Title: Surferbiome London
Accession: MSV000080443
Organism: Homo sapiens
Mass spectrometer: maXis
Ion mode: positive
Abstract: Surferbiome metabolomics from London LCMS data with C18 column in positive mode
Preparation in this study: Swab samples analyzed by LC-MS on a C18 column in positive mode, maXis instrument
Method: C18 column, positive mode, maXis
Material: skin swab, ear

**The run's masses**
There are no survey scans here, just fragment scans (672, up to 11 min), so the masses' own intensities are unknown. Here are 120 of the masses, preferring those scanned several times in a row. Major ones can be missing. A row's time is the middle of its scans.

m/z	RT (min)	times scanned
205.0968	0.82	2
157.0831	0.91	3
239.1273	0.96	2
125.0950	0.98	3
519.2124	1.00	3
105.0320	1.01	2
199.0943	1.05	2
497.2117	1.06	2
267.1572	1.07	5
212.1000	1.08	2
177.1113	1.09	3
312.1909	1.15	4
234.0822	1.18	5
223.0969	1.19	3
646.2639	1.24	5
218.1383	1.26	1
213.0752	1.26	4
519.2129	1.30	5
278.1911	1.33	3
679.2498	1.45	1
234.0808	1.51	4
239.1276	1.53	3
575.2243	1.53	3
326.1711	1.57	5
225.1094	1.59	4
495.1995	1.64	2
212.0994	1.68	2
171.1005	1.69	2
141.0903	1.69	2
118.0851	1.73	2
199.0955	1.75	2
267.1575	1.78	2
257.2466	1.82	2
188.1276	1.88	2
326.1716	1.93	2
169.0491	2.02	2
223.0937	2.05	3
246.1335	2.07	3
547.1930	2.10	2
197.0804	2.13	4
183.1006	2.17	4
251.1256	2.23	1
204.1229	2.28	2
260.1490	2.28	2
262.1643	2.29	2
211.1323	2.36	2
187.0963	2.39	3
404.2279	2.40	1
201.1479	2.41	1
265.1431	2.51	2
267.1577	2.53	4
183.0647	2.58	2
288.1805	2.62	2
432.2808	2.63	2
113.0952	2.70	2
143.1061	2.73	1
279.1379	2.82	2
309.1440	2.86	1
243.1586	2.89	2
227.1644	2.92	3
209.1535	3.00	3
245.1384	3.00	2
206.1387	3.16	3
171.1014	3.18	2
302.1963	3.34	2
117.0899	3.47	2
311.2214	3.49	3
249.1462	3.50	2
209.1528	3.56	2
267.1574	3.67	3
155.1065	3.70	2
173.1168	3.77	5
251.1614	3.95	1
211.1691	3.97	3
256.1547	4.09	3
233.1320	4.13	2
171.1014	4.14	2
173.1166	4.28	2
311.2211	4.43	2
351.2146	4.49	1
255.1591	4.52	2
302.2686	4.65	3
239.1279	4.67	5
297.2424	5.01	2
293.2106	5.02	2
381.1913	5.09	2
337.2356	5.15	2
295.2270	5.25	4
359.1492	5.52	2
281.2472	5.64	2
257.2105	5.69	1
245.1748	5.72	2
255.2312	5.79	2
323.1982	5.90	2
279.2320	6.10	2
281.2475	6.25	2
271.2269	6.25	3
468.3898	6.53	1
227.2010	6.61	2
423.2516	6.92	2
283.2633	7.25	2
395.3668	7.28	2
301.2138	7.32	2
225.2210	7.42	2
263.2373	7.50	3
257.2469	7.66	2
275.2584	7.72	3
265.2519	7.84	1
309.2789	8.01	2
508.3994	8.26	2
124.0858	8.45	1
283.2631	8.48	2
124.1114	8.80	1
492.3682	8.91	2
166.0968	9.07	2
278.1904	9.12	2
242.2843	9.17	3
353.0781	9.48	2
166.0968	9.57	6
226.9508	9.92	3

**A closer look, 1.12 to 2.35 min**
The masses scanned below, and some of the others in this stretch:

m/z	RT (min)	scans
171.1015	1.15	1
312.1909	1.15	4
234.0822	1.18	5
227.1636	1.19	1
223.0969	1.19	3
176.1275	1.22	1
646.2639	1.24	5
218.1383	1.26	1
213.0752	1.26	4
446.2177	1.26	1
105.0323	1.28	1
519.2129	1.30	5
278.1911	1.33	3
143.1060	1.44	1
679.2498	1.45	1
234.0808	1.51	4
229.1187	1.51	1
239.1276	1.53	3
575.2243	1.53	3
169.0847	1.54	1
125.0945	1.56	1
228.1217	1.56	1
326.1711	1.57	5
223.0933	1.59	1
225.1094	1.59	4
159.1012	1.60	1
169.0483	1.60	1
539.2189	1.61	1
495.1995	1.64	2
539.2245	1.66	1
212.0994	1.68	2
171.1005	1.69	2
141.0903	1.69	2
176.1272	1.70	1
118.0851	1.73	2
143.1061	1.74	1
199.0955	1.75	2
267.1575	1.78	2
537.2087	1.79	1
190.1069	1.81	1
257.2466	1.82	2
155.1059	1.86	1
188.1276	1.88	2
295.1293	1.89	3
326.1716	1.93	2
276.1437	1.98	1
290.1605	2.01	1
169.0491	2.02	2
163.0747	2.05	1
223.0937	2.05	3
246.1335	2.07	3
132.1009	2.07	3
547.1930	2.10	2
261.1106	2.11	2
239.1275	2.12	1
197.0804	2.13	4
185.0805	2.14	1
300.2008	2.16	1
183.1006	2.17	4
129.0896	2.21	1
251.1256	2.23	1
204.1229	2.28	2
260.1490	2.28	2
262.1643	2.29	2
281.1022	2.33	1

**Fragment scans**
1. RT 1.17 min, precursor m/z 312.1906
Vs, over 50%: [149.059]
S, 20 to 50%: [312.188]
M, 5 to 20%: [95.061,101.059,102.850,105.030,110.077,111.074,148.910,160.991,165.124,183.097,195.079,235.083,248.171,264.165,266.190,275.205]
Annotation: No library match. Formula: undetermined. By mass alone: 95.061 C5H7N2+.

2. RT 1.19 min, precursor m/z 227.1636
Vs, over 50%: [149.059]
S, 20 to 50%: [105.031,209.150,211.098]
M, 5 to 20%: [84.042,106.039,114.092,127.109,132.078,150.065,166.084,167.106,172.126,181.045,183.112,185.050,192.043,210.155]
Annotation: Best ion formula, uncertain: C13H23O3+. This scan alone may not settle the call. Some main peaks are unassigned, so the spectrum may be mixed.

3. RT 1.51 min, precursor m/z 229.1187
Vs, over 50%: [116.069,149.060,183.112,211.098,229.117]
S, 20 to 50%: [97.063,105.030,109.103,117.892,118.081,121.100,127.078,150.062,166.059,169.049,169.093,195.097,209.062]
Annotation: Best ion formula, uncertain: C10H17N2O4+. The call may need more than this one scan.

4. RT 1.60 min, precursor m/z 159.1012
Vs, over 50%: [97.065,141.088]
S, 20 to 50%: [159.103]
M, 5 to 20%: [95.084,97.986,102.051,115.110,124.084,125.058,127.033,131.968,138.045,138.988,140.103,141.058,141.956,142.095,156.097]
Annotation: Best ion formula, uncertain: C8H15O3+.

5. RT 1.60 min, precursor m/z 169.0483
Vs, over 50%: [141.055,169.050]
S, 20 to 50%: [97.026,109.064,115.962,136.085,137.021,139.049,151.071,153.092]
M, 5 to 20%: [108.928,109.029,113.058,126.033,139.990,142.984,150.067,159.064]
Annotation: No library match. Formula: undetermined. Precursor loses CH4O to 137.021. By mass alone: 141.055 C7H9O3+.

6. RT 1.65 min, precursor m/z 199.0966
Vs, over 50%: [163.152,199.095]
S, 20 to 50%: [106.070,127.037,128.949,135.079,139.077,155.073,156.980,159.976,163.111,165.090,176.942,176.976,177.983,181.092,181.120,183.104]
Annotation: Composition C10H15O4+; not identified further. This scan alone may not settle the call. Some main peaks are unassigned, so the spectrum may be mixed.

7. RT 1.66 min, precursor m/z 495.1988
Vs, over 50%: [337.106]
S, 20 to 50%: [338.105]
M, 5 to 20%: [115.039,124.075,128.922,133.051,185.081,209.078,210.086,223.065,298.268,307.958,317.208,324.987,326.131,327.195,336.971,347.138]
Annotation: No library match. Formula: undetermined. By mass alone: 115.039 C5H7O3+.

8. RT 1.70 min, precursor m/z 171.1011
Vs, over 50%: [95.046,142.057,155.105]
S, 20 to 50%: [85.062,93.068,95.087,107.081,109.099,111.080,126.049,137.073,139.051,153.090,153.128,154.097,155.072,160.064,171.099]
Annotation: Best ion formula, uncertain: C9H15O3+. This scan alone may not settle the call. Some main peaks are unassigned, so the spectrum may be mixed.

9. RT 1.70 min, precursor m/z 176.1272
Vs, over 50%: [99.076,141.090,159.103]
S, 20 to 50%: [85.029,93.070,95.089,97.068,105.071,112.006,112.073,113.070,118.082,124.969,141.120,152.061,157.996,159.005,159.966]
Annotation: Composition C8H18NO3+; not identified further. This scan alone may not settle the call. Some main peaks are unassigned, so the spectrum may be mixed.

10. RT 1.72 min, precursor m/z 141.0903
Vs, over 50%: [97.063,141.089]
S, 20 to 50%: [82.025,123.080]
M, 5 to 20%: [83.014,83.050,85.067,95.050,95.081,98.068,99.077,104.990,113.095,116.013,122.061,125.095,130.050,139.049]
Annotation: Composition C8H13O2+; not identified further. This scan alone may not settle the call.

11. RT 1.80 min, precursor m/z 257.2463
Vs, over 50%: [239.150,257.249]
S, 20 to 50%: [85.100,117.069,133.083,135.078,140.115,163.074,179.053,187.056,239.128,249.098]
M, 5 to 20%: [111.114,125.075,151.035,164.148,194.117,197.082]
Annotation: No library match. Formula: undetermined. By mass alone: 85.100 C6H13+.

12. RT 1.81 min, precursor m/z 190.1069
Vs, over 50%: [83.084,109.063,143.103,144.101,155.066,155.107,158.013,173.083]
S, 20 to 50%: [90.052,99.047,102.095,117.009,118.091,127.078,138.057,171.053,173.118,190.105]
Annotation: Best ion formula, uncertain: C8H16NO4+. Some main peaks are unassigned, so the spectrum may be mixed.

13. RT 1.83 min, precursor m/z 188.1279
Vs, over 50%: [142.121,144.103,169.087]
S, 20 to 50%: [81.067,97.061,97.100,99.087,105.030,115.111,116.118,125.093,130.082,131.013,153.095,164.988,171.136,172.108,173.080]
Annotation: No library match. Formula: undetermined. Precursor loses CH2O2 to 142.121. By mass alone: 116.118 C5H14N3+, 97.100 C7H13+.

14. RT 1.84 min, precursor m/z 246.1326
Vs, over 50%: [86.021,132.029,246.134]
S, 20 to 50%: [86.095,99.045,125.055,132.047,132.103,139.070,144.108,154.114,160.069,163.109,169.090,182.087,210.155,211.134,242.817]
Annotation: Best ion formula, uncertain: C11H20NO5+. This scan alone may not settle the call. Some main peaks are unassigned, so the spectrum may be mixed.

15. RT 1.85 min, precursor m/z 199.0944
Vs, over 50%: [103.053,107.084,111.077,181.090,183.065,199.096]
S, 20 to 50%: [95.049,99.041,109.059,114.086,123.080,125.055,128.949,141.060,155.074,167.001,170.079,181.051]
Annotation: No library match. Formula: undetermined.

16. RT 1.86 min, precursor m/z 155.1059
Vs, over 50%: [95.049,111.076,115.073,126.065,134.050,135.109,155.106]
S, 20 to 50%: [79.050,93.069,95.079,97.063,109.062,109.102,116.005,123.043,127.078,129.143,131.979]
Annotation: Composition C9H15O2+; not identified further. This scan alone may not settle the call. Some main peaks are unassigned, so the spectrum may be mixed.

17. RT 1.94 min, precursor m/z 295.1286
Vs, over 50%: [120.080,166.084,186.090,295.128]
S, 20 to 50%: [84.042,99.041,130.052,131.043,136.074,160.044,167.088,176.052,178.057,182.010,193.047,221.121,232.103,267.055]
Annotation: Tentatively Glutamylphenylalanine, NC(CCC(=O)NC(Cc1ccccc1)C(=O)O)C(=O)O (C14H18N2O5, [M+H]+).

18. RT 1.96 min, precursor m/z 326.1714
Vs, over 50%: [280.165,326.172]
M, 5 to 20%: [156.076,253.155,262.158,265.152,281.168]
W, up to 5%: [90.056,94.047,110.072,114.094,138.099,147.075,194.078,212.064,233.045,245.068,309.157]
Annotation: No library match. Candidate ion formulas, none certain: C15H24N3O5+ 0.47. Precursor loses CH2O2 to 280.165.

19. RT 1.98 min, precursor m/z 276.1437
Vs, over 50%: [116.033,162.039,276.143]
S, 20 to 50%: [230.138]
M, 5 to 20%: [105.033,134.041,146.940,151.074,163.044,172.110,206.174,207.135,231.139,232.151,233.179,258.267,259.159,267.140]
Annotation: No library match. Formula: undetermined. Precursor loses CH2O2 to 230.138. By mass alone: 116.033 C4H6NO3+.

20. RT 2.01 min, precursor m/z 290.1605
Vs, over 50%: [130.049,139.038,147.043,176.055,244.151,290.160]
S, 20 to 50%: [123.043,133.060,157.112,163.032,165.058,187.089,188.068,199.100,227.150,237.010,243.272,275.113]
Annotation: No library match. Formula: undetermined.

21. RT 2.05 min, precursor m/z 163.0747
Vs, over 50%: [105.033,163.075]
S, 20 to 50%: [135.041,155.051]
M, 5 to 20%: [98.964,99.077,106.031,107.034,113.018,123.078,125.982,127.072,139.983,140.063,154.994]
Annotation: Best ion formula, uncertain: C10H11O2+. This scan alone may not settle the call.

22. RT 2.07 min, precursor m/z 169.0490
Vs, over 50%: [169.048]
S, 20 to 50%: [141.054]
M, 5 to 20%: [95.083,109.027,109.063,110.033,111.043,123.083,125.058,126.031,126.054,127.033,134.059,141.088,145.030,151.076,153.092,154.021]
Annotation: Best ion formula, uncertain: C8H9O4+.

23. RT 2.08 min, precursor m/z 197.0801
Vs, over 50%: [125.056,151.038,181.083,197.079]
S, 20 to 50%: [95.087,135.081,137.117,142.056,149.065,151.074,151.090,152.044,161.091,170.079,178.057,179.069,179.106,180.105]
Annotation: Best ion formula, uncertain: C10H13O4+. This scan alone may not settle the call. Some main peaks are unassigned, so the spectrum may be mixed.

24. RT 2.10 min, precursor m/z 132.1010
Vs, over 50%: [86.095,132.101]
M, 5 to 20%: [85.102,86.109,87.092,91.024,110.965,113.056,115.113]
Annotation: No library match. Formula: undetermined. Precursor loses CH2O2 to 86.095. By mass alone: 87.092 C4H11N2+.

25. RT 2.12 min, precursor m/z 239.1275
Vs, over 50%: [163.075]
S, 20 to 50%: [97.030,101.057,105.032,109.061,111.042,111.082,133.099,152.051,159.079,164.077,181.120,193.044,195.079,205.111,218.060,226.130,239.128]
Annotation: Best ion formula, uncertain: C13H19O4+. Some main peaks are unassigned, so the spectrum may be mixed.

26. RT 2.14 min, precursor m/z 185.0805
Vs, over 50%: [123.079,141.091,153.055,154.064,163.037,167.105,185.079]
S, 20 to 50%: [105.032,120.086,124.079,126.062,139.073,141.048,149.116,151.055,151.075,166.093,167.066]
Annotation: Composition C9H13O4+; not identified further. Some main peaks are unassigned, so the spectrum may be mixed.

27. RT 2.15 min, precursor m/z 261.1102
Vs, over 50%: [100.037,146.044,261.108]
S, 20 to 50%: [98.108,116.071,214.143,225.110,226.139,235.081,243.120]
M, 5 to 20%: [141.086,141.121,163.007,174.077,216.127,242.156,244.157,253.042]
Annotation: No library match. Formula: undetermined. By mass alone: 116.071 C5H10NO2+.

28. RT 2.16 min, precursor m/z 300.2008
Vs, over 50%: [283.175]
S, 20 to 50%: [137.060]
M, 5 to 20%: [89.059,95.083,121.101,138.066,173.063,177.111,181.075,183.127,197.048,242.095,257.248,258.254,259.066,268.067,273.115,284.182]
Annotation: [M+NH4]+ of C12H26O7, probably Hexaethylene glycol, OCCOCCOCCOCCOCCOCCO. This scan alone may not settle the call. Estimated probability 0.81.
Assigned peaks:
- m/z 283.175 C12H27O7+ loss of NH3
- m/z 137.060 C8H9O2+
- m/z 121.101 C9H13+
- m/z 89.059 C4H9O2+ (*CCOCCO)
Structure candidates for C12H26O7 [M+NH4]+, most likely first:
- Hexaethylene glycol, OCCOCCOCCOCCOCCOCCO (0.81)
- other (0.19)

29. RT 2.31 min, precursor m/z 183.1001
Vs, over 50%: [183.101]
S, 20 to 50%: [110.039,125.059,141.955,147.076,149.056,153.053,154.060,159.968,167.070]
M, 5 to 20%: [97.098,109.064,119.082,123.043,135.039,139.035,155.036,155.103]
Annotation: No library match. Formula: undetermined. Precursor loses CO to 155.103, C3H2O3 to 97.098. By mass alone: 154.060 C6H8N3O2+.

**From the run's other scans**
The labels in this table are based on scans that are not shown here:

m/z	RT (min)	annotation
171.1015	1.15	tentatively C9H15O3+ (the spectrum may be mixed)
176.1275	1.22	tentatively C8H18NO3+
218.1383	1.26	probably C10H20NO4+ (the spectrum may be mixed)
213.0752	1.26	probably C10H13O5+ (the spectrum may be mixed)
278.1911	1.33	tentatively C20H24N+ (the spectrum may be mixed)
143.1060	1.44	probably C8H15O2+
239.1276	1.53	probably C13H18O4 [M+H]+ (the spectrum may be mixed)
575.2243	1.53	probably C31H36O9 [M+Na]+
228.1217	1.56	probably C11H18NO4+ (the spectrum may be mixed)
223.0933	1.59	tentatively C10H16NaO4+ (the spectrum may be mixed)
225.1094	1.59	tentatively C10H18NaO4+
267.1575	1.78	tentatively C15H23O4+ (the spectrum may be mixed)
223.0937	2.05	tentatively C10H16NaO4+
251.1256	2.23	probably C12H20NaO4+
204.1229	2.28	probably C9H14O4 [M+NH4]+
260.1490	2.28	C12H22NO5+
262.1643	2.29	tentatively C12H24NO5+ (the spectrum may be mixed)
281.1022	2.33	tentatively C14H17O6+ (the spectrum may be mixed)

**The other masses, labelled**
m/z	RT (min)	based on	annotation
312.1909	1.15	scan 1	unassigned
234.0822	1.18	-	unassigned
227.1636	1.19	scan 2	tentatively C13H23O3+ (the spectrum may be mixed)
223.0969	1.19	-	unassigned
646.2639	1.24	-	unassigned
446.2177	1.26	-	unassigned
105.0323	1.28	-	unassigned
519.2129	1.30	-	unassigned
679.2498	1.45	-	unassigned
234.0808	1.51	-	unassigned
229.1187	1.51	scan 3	tentatively C10H17N2O4+
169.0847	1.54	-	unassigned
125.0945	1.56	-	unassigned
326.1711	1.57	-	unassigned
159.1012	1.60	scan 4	tentatively C8H15O3+
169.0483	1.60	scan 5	unassigned
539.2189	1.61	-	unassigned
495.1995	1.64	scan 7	unassigned
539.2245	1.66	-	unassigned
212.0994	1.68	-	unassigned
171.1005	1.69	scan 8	tentatively C9H15O3+ (the spectrum may be mixed)
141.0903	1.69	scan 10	probably C8H13O2+
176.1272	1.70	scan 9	probably C8H18NO3+ (the spectrum may be mixed)
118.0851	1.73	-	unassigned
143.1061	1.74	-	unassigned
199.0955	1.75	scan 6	probably C10H15O4+ (the spectrum may be mixed)
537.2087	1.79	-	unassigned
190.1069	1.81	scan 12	tentatively C8H16NO4+ (the spectrum may be mixed)
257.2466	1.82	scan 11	unassigned
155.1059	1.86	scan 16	probably C9H15O2+ (the spectrum may be mixed)
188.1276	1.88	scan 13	unassigned
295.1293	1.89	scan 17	tentatively Glutamylphenylalanine, C14H18N2O5 [M+H]+
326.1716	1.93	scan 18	unassigned
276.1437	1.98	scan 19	unassigned
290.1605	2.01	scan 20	unassigned
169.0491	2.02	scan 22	tentatively C8H9O4+
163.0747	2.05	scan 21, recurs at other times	tentatively C10H11O2+ (perhaps background, or a peak's tail)
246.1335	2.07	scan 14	tentatively C11H20NO5+ (the spectrum may be mixed)
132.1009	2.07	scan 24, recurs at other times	unassigned (perhaps background, or a peak's tail)
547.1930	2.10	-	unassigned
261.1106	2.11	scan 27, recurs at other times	unassigned (perhaps background, or a peak's tail)
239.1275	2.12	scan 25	tentatively C13H19O4+ (the spectrum may be mixed)
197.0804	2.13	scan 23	tentatively C10H13O4+ (the spectrum may be mixed)
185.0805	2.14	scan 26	probably C9H13O4+ (the spectrum may be mixed)
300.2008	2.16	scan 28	likely Hexaethylene glycol, C12H26O7 [M+NH4]+, usually a lab contaminant
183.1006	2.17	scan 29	unassigned
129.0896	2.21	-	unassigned